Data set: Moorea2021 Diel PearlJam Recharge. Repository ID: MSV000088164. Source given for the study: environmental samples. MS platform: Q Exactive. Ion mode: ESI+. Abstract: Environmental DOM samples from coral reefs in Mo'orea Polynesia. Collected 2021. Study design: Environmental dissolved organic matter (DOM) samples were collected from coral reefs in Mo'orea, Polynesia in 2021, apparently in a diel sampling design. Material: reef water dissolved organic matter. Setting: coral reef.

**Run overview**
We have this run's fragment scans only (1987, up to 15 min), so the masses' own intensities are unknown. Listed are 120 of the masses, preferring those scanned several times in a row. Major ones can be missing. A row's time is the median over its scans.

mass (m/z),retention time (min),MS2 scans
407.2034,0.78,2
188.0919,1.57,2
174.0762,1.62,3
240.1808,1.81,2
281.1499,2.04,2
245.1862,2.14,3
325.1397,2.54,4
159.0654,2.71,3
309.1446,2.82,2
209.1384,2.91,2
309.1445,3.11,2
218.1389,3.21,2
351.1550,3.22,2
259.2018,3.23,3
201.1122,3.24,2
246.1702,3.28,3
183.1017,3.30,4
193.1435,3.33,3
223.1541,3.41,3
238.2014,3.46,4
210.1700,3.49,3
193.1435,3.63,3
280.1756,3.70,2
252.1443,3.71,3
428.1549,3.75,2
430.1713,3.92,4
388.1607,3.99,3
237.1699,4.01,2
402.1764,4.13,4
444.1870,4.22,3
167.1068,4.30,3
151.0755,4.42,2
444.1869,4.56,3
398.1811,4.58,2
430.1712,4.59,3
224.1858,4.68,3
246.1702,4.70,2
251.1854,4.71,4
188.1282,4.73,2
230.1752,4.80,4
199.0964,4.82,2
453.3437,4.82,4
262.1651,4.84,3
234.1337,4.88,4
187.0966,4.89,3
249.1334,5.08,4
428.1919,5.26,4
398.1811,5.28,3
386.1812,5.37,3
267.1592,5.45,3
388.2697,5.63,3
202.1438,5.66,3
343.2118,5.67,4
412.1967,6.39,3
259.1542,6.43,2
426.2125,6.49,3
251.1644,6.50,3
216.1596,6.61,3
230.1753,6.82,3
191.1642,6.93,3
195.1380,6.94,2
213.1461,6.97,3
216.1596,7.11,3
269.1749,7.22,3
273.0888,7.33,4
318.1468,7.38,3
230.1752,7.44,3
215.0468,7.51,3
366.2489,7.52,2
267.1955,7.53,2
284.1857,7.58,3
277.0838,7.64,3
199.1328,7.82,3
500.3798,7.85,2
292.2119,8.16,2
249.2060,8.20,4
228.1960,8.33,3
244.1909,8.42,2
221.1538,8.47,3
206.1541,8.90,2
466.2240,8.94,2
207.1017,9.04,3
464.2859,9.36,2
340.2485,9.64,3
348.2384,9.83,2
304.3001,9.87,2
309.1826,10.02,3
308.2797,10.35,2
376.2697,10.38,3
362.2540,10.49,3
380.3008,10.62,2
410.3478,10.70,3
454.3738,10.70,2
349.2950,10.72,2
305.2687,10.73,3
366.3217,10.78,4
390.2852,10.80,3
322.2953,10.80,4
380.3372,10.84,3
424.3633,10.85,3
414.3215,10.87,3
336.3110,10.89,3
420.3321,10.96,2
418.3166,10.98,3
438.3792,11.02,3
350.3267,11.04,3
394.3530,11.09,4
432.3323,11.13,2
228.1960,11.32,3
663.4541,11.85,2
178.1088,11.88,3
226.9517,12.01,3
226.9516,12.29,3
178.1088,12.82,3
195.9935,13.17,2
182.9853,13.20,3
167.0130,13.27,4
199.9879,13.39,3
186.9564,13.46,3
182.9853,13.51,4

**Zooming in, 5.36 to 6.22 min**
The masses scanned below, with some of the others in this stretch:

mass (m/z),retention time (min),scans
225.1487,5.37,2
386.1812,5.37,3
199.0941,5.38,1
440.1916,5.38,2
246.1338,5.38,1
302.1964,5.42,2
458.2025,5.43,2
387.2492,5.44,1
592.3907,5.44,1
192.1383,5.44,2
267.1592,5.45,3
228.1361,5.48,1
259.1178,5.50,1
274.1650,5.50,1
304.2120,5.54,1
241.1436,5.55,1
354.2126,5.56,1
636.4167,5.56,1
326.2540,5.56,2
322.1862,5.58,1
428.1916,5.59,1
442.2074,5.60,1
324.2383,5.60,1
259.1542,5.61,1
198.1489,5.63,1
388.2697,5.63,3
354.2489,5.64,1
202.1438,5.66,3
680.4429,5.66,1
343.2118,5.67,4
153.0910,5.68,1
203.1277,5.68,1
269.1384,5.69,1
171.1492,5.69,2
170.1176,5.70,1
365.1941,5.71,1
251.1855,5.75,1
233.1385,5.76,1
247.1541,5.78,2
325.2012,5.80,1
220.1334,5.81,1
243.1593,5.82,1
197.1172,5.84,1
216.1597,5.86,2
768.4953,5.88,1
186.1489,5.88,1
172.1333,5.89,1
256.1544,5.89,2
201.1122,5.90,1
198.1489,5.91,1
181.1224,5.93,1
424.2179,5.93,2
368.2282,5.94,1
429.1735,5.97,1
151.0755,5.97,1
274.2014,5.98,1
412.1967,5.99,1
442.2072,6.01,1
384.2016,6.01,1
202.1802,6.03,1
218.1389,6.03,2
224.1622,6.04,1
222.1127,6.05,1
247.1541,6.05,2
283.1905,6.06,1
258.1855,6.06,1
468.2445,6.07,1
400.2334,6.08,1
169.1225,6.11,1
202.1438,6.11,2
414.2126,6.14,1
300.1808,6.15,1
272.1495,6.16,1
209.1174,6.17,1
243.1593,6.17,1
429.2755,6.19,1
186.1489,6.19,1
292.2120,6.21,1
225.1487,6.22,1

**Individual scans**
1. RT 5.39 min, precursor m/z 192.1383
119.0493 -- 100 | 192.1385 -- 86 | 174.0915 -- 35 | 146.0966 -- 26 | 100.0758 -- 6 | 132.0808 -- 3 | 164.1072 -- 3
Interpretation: Tentatively DEET, CCN(CC)C(=O)c1cccc(C)c1 or a related isomer (C12H17NO, [M+H]+).
Ranked candidates for C12H17NO [M+H]+: DEET, CCN(CC)C(=O)c1cccc(C)c1 (0.40); not listed (0.60)
Peak formulas, by exact mass: 192.1385 C12H18NO+ precursor; 146.0966 C10H12N+ (loss of C2H6O); 119.0493 C8H7O+ (loss of C4H11N); 100.0758 C5H10NO+ (loss of C7H8)

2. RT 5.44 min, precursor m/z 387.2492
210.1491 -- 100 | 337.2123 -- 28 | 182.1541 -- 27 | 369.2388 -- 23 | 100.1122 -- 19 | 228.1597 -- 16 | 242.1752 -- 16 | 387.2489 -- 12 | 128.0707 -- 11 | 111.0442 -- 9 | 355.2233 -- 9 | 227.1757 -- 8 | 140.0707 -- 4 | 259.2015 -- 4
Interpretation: C19H35N2O6+; most likely C19H34N2O6 as [M+H]+. No structure assigned.
Peak formulas, by exact mass: 387.2489 C19H35N2O6+ precursor; 369.2388 C19H33N2O5+ (loss of H2O); 355.2233 C18H31N2O5+ (loss of CH4O); 337.2123 C18H29N2O4+; 242.1752 C13H24NO3+; 228.1597 C12H22NO3+; 227.1757 C12H23N2O2+; 210.1491 C12H20NO2+; 182.1541 C11H20NO+; 140.0707 C7H10NO2+; 128.0707 C6H10NO2+; 111.0442 C6H7O2+; 100.1122 C6H14N+

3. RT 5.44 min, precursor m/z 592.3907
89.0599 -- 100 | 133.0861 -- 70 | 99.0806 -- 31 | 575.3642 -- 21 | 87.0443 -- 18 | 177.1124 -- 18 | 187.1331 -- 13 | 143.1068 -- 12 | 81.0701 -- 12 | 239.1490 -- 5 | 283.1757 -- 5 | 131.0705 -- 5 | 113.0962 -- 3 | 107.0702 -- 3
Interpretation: C26H58NO13+; most likely C26H54O13 as [M+NH4]+. No structure assigned.
Peak formulas, by exact mass: 575.3642 C26H55O13+ (loss of NH3); 283.1757 C12H27O7+; 239.1490 C10H23O6+; 187.1331 C10H19O3+; 177.1124 C8H17O4+; 143.1068 C8H15O2+; 133.0861 C6H13O3+; 131.0705 C6H11O3+; 99.0806 C6H11O+; 89.0599 C4H9O2+; 87.0443 C4H7O2+; 81.0701 C6H9+

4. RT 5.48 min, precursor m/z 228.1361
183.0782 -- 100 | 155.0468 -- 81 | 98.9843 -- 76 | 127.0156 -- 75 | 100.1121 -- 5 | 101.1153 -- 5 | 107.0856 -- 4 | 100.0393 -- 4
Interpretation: C8H23NO4P+; most likely C8H19O4P as [M+NH4]+. No structure assigned. Class: Organic phosphoric acids and derivatives.
Ranked candidates for C8H19O4P [M+NH4]+: butyl diethyl phosphate, CCCCOP(=O)(OCC)OCC (0.40); diethyl 2-methylpropyl phosphate, CCOP(=O)(OCC)OCC(C)C (0.03); not listed (0.57)
Peak formulas, by exact mass: 183.0782 C6H16O4P+ (loss of C2H7N); 155.0468 C4H12O4P+ (loss of C4H11N); 127.0156 C2H8O4P+; 107.0856 C8H11+; 98.9843 H4O4P+

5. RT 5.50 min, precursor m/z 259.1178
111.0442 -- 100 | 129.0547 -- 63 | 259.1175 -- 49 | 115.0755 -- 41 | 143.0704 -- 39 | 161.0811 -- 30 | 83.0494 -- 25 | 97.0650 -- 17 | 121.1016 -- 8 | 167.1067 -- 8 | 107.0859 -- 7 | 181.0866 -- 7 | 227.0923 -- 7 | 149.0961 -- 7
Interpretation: Ion formula C12H19O6+; adduct and structure open.
Peak formulas, by exact mass: 259.1175 C12H19O6+ precursor; 227.0923 C11H15O5+ (loss of CH4O); 181.0866 C10H13O3+ (loss of C2H6O3); 167.1067 C10H15O2+ (loss of C2H4O4); 161.0811 C7H13O4+ (loss of C5H6O2); 149.0961 C10H13O+; 143.0704 C7H11O3+; 129.0547 C6H9O3+; 121.1016 C9H13+; 115.0755 C6H11O2+; 111.0442 C6H7O2+; 107.0859 C8H11+; 97.0650 C6H9O+; 83.0494 C5H7O+

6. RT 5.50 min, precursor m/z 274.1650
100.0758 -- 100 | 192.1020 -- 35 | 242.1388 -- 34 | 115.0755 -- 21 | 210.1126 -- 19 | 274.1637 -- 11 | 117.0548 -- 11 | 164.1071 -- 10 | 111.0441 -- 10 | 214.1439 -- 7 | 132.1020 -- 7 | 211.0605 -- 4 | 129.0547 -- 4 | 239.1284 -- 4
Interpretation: Ion formula C13H24NO5+; adduct and structure open. Class: Fatty Acyls.
Peak formulas, by exact mass: 274.1637 C13H24NO5+ precursor; 242.1388 C12H20NO4+ (loss of CH4O); 214.1439 C11H20NO3+ (loss of C2H4O2); 210.1126 C11H16NO3+; 192.1020 C11H14NO2+; 164.1071 C10H14NO+; 132.1020 C6H14NO2+; 129.0547 C6H9O3+; 117.0548 C5H9O3+; 115.0755 C6H11O2+; 111.0441 C6H7O2+; 100.0758 C5H10NO+

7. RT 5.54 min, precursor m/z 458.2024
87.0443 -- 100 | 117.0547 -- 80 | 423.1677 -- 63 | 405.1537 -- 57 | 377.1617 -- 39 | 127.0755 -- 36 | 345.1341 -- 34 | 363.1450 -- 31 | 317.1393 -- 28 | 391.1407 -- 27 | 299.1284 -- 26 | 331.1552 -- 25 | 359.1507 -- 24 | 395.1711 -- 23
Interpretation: C21H32NO10+; most likely C21H28O10 as [M+NH4]+. No structure assigned.
Peak formulas, by exact mass: 405.1537 C21H25O8+ (loss of 2 H2O + NH3); 395.1711 C20H27O8+ (loss of CH5NO2); 363.1450 C19H23O7+; 345.1341 C19H21O6+; 331.1552 C19H23O5+; 317.1393 C18H21O5+; 299.1284 C18H19O4+; 127.0755 C7H11O2+; 117.0547 C5H9O3+; 87.0443 C4H7O2+

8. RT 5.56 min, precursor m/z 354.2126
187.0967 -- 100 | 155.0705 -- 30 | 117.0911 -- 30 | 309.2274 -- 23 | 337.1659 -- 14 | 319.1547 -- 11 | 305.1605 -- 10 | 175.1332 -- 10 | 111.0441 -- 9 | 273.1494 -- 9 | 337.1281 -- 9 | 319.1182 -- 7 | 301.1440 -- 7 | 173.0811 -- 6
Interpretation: Best ion formula, uncertain: C15H32NO8+.
Peak formulas, by exact mass: 305.1605 C14H25O7+; 187.0967 C9H15O4+; 175.1332 C9H19O3+; 173.0811 C8H13O4+; 155.0705 C8H11O3+; 117.0911 C6H13O2+; 111.0441 C6H7O2+

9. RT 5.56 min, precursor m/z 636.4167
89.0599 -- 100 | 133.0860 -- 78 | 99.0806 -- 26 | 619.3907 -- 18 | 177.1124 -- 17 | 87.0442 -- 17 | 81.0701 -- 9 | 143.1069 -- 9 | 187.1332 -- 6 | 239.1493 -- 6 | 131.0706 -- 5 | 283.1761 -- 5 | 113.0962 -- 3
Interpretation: C28H62NO14+; most likely C28H58O14 as [M+NH4]+. No structure assigned.
Peak formulas, by exact mass: 619.3907 C28H59O14+ (loss of NH3); 283.1761 C12H27O7+; 239.1493 C10H23O6+; 187.1332 C10H19O3+; 177.1124 C8H17O4+; 143.1069 C8H15O2+; 133.0860 C6H13O3+; 131.0706 C6H11O3+; 99.0806 C6H11O+; 89.0599 C4H9O2+; 87.0442 C4H7O2+; 81.0701 C6H9+

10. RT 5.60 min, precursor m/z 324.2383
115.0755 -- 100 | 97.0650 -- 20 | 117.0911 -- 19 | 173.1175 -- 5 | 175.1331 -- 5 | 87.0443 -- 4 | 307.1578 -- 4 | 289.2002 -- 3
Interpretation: C15H34NO6+; most likely C15H30O6 as [M+NH4]+. No structure assigned.
Peak formulas, by exact mass: 175.1331 C9H19O3+; 173.1175 C9H17O3+; 117.0911 C6H13O2+; 115.0755 C6H11O2+; 97.0650 C6H9O+; 87.0443 C4H7O2+

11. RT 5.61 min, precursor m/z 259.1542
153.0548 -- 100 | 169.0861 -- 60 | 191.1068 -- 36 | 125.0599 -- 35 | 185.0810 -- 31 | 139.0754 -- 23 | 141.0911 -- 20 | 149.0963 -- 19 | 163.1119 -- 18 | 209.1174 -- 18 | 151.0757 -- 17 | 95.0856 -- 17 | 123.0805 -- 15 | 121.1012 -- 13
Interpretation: C13H23O5+; most likely C13H22O5 as [M+H]+. No structure assigned.
Peak formulas, by exact mass: 209.1174 C12H17O3+; 191.1068 C12H15O2+; 185.0810 C9H13O4+ (loss of C4H10O); 169.0861 C9H13O3+ (loss of C4H10O2); 163.1119 C11H15O+; 149.0963 C10H13O+; 141.0911 C8H13O2+; 139.0754 C8H11O2+; 125.0599 C7H9O2+; 123.0805 C8H11O+; 121.1012 C9H13+; 95.0856 C7H11+

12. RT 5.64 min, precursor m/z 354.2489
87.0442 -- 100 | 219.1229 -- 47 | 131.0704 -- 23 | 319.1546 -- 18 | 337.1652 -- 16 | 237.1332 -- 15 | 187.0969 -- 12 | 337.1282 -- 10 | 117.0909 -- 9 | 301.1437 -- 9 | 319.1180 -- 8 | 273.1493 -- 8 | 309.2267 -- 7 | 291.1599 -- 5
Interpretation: C16H36NO7+; most likely C16H32O7 as [M+NH4]+. No structure assigned.
Peak formulas, by exact mass: 309.2267 C15H33O6+ (loss of CH3NO); 237.1332 C10H21O6+; 187.0969 C9H15O4+; 131.0704 C6H11O3+; 117.0909 C6H13O2+; 87.0442 C4H7O2+

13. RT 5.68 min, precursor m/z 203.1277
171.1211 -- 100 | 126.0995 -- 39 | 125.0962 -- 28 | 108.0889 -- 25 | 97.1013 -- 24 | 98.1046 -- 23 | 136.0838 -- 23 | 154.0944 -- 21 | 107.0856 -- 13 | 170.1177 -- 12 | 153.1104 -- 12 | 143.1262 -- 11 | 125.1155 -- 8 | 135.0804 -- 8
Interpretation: Ion formula C10H19O4+; adduct and structure open. Much of the strong signal is not assigned to this ion.

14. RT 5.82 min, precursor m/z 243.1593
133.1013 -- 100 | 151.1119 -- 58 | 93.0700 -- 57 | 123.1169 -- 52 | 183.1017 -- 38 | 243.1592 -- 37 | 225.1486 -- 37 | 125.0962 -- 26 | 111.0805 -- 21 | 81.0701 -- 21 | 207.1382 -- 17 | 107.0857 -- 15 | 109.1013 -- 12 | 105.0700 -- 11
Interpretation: C13H23O4+; most likely C13H22O4 as [M+H]+. No structure assigned.
Peak formulas, by exact mass: 243.1592 C13H23O4+ precursor; 225.1486 C13H21O3+ (loss of H2O); 207.1382 C13H19O2+ (loss of 2 H2O); 183.1017 C10H15O3+ (loss of C3H8O); 151.1119 C10H15O+ (loss of C3H8O3); 133.1013 C10H13+; 125.0962 C8H13O+; 123.1169 C9H15+; 111.0805 C7H11O+; 109.1013 C8H13+; 107.0857 C8H11+; 105.0700 C8H9+; 93.0700 C7H9+; 81.0701 C6H9+

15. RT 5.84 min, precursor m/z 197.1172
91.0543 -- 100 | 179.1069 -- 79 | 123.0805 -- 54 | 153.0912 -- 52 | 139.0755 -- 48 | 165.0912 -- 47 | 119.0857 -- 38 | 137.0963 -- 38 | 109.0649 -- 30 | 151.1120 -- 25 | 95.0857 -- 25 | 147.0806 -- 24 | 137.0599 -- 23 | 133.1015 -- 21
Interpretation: C11H17O3+; most likely C11H16O3 as [M+H]+. No structure assigned.
Peak formulas, by exact mass: 179.1069 C11H15O2+ (loss of H2O); 165.0912 C10H13O2+ (loss of CH4O); 153.0912 C9H13O2+ (loss of C2H4O); 151.1120 C10H15O+ (loss of CH2O2); 147.0806 C10H11O+; 139.0755 C8H11O2+ (loss of C3H6O); 137.0963 C9H13O+ (loss of C2H4O2); 137.0599 C8H9O2+ (loss of C3H8O); 133.1015 C10H13+ (loss of CH2O2 + H2O); 123.0805 C8H11O+ (loss of C3H6O2); 119.0857 C9H11+ (loss of C2H6O3); 109.0649 C7H9O+ (loss of C4H8O2); 95.0857 C7H11+; 91.0543 C7H7+

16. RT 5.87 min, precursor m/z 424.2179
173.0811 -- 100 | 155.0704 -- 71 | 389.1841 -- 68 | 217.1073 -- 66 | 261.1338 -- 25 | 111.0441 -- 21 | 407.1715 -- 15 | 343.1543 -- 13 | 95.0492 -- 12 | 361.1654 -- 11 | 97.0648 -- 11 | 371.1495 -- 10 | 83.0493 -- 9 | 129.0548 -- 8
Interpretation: C18H34NO10+; most likely C18H30O10 as [M+NH4]+. No structure assigned. Class: Carboxylic acids and derivatives.
Peak formulas, by exact mass: 261.1338 C12H21O6+; 217.1073 C10H17O5+; 173.0811 C8H13O4+; 155.0704 C8H11O3+; 129.0548 C6H9O3+; 111.0441 C6H7O2+; 97.0648 C6H9O+; 95.0492 C6H7O+; 83.0493 C5H7O+

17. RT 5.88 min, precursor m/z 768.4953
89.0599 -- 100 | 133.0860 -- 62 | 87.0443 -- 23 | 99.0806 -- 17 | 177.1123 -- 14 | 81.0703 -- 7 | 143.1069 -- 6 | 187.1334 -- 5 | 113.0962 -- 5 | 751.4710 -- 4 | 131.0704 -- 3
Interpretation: C34H74NO17+; most likely C34H70O17 as [M+NH4]+. No structure assigned. Class: Organooxygen compounds.
Ranked candidates for C34H70O17 [M+NH4]+: CCC(CO)(COCCOCCOCCOCCOCCOCCOCCO)COCCOCCOCCOCCOCCOCCOCCO (in silico) (0.07); CCC(COCCOCCOCCOCCO)(COCCOCCOCCOCCOCCO)COCCOCCOCCOCCOCCO (in silico) (0.04); not listed (0.89)
Peak formulas, by exact mass: 187.1334 C10H19O3+; 177.1123 C8H17O4+; 143.1069 C8H15O2+; 133.0860 C6H13O3+; 113.0962 C7H13O+; 99.0806 C6H11O+; 89.0599 C4H9O2+; 87.0443 C4H7O2+; 81.0703 C6H9+

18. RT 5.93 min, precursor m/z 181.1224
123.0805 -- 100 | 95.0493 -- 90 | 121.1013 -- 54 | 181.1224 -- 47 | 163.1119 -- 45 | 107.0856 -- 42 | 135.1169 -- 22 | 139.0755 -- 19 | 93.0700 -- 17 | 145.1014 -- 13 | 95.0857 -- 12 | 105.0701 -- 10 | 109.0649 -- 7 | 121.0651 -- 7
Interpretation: Ion formula C11H17O2+; adduct and structure open.
Peak formulas, by exact mass: 181.1224 C11H17O2+ precursor; 163.1119 C11H15O+ (loss of H2O); 145.1014 C11H13+ (loss of 2 H2O); 139.0755 C8H11O2+ (loss of C3H6); 135.1169 C10H15+ (loss of CH2O2); 123.0805 C8H11O+ (loss of C3H6O); 121.1013 C9H13+ (loss of C2H4O2); 121.0651 C8H9O+ (loss of C3H8O); 109.0649 C7H9O+ (loss of C4H8O); 107.0856 C8H11+ (loss of C3H6O2); 105.0701 C8H9+ (loss of C3H8O2); 95.0857 C7H11+ (loss of C4H6O2); 95.0493 C6H7O+ (loss of C5H10O); 93.0700 C7H9+ (loss of C4H8O2)

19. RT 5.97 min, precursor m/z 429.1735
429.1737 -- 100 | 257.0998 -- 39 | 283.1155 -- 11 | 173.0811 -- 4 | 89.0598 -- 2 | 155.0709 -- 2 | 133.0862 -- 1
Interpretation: Comes out with scan 16, and the two masses fit one molecule, C18H30O10, as [M+NH4]+ there and [M+Na]+ here. Tentatively O=C(O)CCCCC(=O)OCCOCCOCCOC(=O)CCCCC(=O)O or a related isomer (C18H30O10, [M+Na]+). Class: Carboxylic acids and derivatives.
Ranked candidates for C18H30O10 [M+Na]+: O=C(O)CCCCC(=O)OCCOCCOCCOC(=O)CCCCC(=O)O (0.38); not listed (0.62)
Peak formulas, by exact mass: 429.1737 C18H30NaO10+ precursor; 283.1155 C12H20NaO6+; 257.0998 C10H18NaO6+; 173.0811 C8H13O4+; 155.0709 C8H11O3+; 89.0598 C4H9O2+

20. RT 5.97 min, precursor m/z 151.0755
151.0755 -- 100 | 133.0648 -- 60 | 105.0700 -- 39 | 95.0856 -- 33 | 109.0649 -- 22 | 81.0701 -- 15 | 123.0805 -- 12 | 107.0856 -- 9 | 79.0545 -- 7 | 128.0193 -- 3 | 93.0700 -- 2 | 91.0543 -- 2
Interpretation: Ion formula C9H11O2+; adduct and structure open.
Peak formulas, by exact mass: 151.0755 C9H11O2+ precursor; 133.0648 C9H9O+ (loss of H2O); 123.0805 C8H11O+ (loss of CO); 109.0649 C7H9O+ (loss of C2H2O); 107.0856 C8H11+ (loss of CO2); 105.0700 C8H9+ (loss of CH2O2); 95.0856 C7H11+ (loss of C2O2); 81.0701 C6H9+ (loss of C3H2O2); 79.0545 C6H7+ (loss of C3H4O2)

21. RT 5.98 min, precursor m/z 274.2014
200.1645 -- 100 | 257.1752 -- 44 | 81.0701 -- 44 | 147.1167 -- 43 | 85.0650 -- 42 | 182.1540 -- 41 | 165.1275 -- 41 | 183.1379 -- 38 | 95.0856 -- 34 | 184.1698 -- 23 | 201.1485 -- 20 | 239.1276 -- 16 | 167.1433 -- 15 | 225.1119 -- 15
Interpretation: Ion formula C14H28NO4+; adduct and structure open.
Peak formulas, by exact mass: 257.1752 C14H25O4+ (loss of NH3); 201.1485 C11H21O3+ (loss of C3H7NO); 200.1645 C11H22NO2+ (loss of C3H6O2); 184.1698 C11H22NO+ (loss of C3H6O3); 183.1379 C11H19O2+ (loss of C3H9NO2); 182.1540 C11H20NO+ (loss of C3H8O3); 167.1433 C11H19O+; 165.1275 C11H17O+; 147.1167 C11H15+; 95.0856 C7H11+; 85.0650 C5H9O+; 81.0701 C6H9+

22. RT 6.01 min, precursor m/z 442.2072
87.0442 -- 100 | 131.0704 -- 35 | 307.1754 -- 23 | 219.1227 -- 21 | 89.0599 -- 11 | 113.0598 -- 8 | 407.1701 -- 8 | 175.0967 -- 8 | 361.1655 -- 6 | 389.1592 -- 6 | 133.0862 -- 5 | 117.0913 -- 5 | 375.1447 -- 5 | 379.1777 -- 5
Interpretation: Ion formula C21H32NO9+; adduct and structure open.
Peak formulas, by exact mass: 407.1701 C21H27O8+ (loss of H2O + NH3); 389.1592 C21H25O7+ (loss of 2 H2O + NH3); 375.1447 C20H23O7+; 361.1655 C20H25O6+; 307.1754 C14H27O7+; 219.1227 C10H19O5+; 175.0967 C8H15O4+; 133.0862 C6H13O3+; 131.0704 C6H11O3+; 117.0913 C6H13O2+; 113.0598 C6H9O2+; 89.0599 C4H9O2+; 87.0442 C4H7O2+

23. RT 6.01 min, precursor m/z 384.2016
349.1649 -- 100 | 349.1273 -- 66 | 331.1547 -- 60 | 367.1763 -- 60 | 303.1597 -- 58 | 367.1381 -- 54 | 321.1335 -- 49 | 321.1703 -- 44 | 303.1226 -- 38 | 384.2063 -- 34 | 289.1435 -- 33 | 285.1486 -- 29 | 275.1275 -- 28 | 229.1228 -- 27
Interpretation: C19H30NO7+; most likely C19H26O7 as [M+NH4]+. No structure assigned.
Peak formulas, by exact mass: 384.2063 C19H30NO7+ precursor; 367.1763 C19H27O7+ (loss of NH3); 349.1649 C19H25O6+ (loss of H2O + NH3); 331.1547 C19H23O5+ (loss of 2 H2O + NH3); 321.1703 C18H25O5+ (loss of CH5NO2); 321.1335 C17H21O6+; 303.1597 C18H23O4+; 303.1226 C17H19O5+; 289.1435 C17H21O4+; 285.1486 C18H21O3+; 275.1275 C16H19O4+

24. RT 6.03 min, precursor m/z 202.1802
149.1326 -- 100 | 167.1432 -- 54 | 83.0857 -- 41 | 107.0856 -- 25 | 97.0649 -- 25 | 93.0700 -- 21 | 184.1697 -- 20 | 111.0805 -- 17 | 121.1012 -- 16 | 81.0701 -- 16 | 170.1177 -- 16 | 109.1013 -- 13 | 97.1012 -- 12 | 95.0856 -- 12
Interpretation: Ion formula C11H24NO2+; adduct and structure open.
Peak formulas, by exact mass: 184.1697 C11H22NO+ (loss of H2O); 167.1432 C11H19O+ (loss of H2O + NH3); 149.1326 C11H17+ (loss of 2 H2O + NH3); 121.1012 C9H13+; 111.0805 C7H11O+; 109.1013 C8H13+; 107.0856 C8H11+; 97.1012 C7H13+; 97.0649 C6H9O+; 95.0856 C7H11+; 93.0700 C7H9+; 83.0857 C6H11+; 81.0701 C6H9+

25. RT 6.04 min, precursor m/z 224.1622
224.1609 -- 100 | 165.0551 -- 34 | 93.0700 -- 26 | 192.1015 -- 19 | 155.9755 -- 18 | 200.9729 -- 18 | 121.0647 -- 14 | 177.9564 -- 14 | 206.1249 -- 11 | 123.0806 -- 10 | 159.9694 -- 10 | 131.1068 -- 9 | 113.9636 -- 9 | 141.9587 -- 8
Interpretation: Ion formula C11H23NNaO2+; adduct and structure open. Another ion of the same compound would help confirm this.

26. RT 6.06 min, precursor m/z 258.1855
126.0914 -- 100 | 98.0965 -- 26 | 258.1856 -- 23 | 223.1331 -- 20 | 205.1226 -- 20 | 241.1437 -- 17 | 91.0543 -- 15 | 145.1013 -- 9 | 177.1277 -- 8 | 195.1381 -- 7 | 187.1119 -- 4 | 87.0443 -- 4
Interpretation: Ion formula C17H24NO+; adduct and structure open.
Peak formulas, by exact mass: 258.1856 C17H24NO+ precursor; 177.1277 C12H17O+ (loss of C5H7N); 145.1013 C11H13+; 126.0914 C7H12NO+; 98.0965 C6H12N+; 91.0543 C7H7+

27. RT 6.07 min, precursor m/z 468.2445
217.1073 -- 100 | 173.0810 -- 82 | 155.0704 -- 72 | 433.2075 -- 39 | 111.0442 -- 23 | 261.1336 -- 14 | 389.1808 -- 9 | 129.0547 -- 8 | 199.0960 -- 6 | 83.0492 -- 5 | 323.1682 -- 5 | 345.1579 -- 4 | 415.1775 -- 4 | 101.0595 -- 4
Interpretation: C20H38NO11+; most likely C20H34O11 as [M+NH4]+. No structure assigned.
Ranked candidates for C20H34O11 [M+NH4]+: O=C(O)CCCCC(=O)OCCOCCOCCOCCOC(=O)CCCCC(=O)O (0.07); O=C(CCCCC(=O)OCCOCCOC(=O)CCCCC(=O)OCCO)OCCO (in silico) (0.05); not listed (0.88)
Peak formulas, by exact mass: 433.2075 C20H33O10+ (loss of H2O + NH3); 389.1808 C18H29O9+; 261.1336 C12H21O6+; 217.1073 C10H17O5+; 199.0960 C10H15O4+; 173.0810 C8H13O4+; 155.0704 C8H11O3+; 129.0547 C6H9O3+; 111.0442 C6H7O2+; 83.0492 C5H7O+

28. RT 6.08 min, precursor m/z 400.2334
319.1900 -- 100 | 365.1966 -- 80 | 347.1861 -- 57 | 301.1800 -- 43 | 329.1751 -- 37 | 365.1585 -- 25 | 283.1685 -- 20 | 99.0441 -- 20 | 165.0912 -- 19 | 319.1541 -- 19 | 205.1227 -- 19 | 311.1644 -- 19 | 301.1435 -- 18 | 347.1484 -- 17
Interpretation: C20H34NO7+; most likely C20H30O7 as [M+NH4]+. No structure assigned.
Peak formulas, by exact mass: 365.1966 C20H29O6+ (loss of H2O + NH3); 347.1861 C20H27O5+ (loss of 2 H2O + NH3); 329.1751 C20H25O4+; 319.1900 C19H27O4+; 319.1541 C18H23O5+; 311.1644 C20H23O3+; 301.1800 C19H25O3+; 301.1435 C18H21O4+; 205.1227 C13H17O2+; 165.0912 C10H13O2+; 99.0441 C5H7O2+

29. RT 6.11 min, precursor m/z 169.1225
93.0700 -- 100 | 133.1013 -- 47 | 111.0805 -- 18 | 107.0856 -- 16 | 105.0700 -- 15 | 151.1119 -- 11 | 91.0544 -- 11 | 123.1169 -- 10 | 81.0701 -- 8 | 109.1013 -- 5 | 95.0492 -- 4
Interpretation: C10H17O2+; most likely C10H16O2 as [M+H]+. No structure assigned.
Peak formulas, by exact mass: 151.1119 C10H15O+ (loss of H2O); 133.1013 C10H13+ (loss of 2 H2O); 123.1169 C9H15+ (loss of CH2O2); 111.0805 C7H11O+ (loss of C3H6O); 109.1013 C8H13+ (loss of C2H4O2); 107.0856 C8H11+ (loss of C2H6O2); 105.0700 C8H9+; 93.0700 C7H9+ (loss of C3H8O2); 91.0544 C7H7+; 81.0701 C6H9+ (loss of C4H8O2)

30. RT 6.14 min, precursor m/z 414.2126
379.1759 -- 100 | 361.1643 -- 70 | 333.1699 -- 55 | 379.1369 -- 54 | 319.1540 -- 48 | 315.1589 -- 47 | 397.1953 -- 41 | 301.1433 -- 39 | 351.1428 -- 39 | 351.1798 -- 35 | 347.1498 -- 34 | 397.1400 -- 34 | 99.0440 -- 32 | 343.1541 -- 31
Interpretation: C20H32NO8+; most likely C20H28O8 as [M+NH4]+. No structure assigned.
Peak formulas, by exact mass: 379.1759 C20H27O7+ (loss of H2O + NH3); 361.1643 C20H25O6+ (loss of 2 H2O + NH3); 351.1798 C19H27O6+ (loss of CH5NO2); 347.1498 C19H23O6+; 343.1541 C20H23O5+; 333.1699 C19H25O5+; 319.1540 C18H23O5+; 315.1589 C19H23O4+; 301.1433 C18H21O4+; 99.0440 C5H7O2+

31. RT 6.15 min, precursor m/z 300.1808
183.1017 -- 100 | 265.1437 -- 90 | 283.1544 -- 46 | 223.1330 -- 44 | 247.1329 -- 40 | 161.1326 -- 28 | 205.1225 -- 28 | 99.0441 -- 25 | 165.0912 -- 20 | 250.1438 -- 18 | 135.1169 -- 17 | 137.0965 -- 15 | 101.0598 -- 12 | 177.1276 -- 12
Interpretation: C15H26NO5+; most likely C15H22O5 as [M+NH4]+. No structure assigned.
Peak formulas, by exact mass: 283.1544 C15H23O5+ (loss of NH3); 265.1437 C15H21O4+ (loss of H2O + NH3); 250.1438 C14H20NO3+; 247.1329 C15H19O3+ (loss of 2 H2O + NH3); 223.1330 C13H19O3+ (loss of C2H7NO2); 205.1225 C13H17O2+; 183.1017 C10H15O3+; 177.1276 C12H17O+; 165.0912 C10H13O2+; 161.1326 C12H17+; 137.0965 C9H13O+; 135.1169 C10H15+; 101.0598 C5H9O2+; 99.0441 C5H7O2+

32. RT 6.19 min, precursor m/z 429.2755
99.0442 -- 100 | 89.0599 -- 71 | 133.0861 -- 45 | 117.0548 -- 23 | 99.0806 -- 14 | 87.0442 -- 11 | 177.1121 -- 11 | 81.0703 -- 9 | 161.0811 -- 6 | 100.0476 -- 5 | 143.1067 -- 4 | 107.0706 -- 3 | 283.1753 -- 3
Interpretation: Low-mass fragments fit 161.0811 C7H13O4+, 133.0861 C6H13O3+, 117.0548 C5H9O3+, 99.0806 C6H11O+, 99.0442 C5H7O2+, 89.0599 C4H9O2+, 87.0442 C4H7O2+, 81.0703 C6H9+. Possible markers: 133.0861 (polyethylene glycol unit), 89.0599 (polyethylene glycol unit).

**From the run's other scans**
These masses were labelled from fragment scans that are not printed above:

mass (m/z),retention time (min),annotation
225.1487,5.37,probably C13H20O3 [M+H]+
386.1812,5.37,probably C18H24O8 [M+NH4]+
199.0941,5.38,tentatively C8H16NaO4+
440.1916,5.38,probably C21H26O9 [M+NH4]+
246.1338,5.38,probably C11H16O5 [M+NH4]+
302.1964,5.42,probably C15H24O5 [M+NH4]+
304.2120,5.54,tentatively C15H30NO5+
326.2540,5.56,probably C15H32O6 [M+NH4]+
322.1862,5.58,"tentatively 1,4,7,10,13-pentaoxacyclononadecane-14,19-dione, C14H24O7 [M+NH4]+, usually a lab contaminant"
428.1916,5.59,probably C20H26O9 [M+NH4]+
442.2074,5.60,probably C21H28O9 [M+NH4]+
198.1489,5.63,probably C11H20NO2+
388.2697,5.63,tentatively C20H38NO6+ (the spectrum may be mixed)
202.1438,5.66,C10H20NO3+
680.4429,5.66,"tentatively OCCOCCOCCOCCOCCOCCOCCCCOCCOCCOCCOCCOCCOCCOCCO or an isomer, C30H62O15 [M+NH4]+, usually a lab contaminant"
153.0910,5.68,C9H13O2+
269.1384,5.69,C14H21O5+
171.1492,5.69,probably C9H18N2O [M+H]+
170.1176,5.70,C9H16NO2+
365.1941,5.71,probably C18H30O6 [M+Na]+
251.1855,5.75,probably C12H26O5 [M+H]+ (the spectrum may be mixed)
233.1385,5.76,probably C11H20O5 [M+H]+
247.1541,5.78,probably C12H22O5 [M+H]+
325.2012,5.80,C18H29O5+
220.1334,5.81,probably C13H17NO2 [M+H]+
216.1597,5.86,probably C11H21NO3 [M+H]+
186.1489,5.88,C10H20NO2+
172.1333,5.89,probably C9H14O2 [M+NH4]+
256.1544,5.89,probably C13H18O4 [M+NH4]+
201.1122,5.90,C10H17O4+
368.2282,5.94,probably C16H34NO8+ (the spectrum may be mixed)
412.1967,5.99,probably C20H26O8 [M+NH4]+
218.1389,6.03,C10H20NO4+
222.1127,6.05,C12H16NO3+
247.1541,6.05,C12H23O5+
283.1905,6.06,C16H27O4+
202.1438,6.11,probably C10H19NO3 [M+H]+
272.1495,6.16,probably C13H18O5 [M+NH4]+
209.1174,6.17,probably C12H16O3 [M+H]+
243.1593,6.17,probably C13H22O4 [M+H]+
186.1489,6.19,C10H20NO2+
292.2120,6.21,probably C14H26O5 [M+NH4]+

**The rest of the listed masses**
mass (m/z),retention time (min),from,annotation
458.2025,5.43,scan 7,probably C21H28O10 [M+NH4]+
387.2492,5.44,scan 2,probably C19H34N2O6 [M+H]+
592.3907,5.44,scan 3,"probably C26H54O13 [M+NH4]+, in a PEG-type series, so probably a contaminant"
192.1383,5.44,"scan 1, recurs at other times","tentatively DEET or an isomer, C12H17NO [M+H]+ (perhaps background, or a peak's tail)"
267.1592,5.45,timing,probably [M+H-H2O]+ of the molecule that gives 302.1964 (C15H24O5)
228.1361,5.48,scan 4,probably C8H19O4P [M+NH4]+
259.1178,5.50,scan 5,C12H19O6+
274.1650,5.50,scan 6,C13H24NO5+
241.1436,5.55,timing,probably [M+H-H2O]+ of the molecule that gives 259.1542 (C13H22O5)
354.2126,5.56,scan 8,tentatively C15H32NO8+
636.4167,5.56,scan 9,"probably C28H58O14 [M+NH4]+, in a PEG-type series, so probably a contaminant"
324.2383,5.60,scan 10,probably C15H30O6 [M+NH4]+
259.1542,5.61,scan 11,probably C13H22O5 [M+H]+
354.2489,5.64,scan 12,probably C16H32O7 [M+NH4]+
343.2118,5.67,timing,probably [M+H]+ of the molecule that gives 365.1941 (C18H30O6)
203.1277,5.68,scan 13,probably C10H19O4+ (the spectrum may be mixed)
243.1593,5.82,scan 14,probably C13H22O4 [M+H]+
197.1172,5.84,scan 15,probably C11H16O3 [M+H]+
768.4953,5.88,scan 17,"probably C34H70O17 [M+NH4]+, in a PEG-type series, so probably a contaminant"
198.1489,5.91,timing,probably [M+H-H2O]+ of the molecule that gives 216.1597 (C11H21NO3)
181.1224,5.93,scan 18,C11H17O2+
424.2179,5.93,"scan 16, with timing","probably [M+NH4]+ of the molecule that gives 429.1735 (tentatively O=C(O)CCCCC(=O)OCCOCCOCCOC(=O)CCCCC(=O)O or an isomer), usually a lab contaminant"
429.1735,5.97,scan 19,"tentatively O=C(O)CCCCC(=O)OCCOCCOCCOC(=O)CCCCC(=O)O or an isomer, C18H30O10 [M+Na]+, usually a lab contaminant"
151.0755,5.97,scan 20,C9H11O2+
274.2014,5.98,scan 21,C14H28NO4+
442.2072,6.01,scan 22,C21H32NO9+
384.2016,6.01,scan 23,probably C19H26O7 [M+NH4]+
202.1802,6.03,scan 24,C11H24NO2+
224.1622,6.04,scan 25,probably C11H23NNaO2+
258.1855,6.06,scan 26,C17H24NO+
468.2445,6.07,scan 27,probably C20H34O11 [M+NH4]+
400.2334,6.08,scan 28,probably C20H30O7 [M+NH4]+
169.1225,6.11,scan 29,probably C10H16O2 [M+H]+
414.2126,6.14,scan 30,probably C20H28O8 [M+NH4]+
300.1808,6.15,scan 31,probably C15H22O5 [M+NH4]+
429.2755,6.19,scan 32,not assigned
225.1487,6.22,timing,probably [M+H-H2O]+ of the molecule that gives 243.1593 (C13H22O4)

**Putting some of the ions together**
- At 5.42 min, 2 masses probably come from one molecule, C15H24O5: 302.1964 [M+NH4]+ and 267.1592 [M+H-H2O]+.
- At 5.61 min, 2 masses probably come from one molecule, C13H22O5: 259.1542 [M+H]+ and 241.1436 [M+H-H2O]+.
- At 5.71 min, 2 masses probably come from one molecule, C18H30O6: 365.1941 [M+Na]+ and 343.2118 [M+H]+.
- At 5.86 min, 2 masses probably come from one molecule, C11H21NO3: 216.1597 [M+H]+ and 198.1489 [M+H-H2O]+.
- At 5.97 min, 2 masses probably come from one molecule, tentatively O=C(O)CCCCC(=O)OCCOCCOCCOC(=O)CCCCC(=O)O or an isomer (C18H30O10), usually a lab contaminant: 429.1735 [M+Na]+ and 424.2179 [M+NH4]+.
- At 6.17 min, 2 masses probably come from one molecule, C13H22O4: 243.1593 [M+H]+ and 225.1487 [M+H-H2O]+.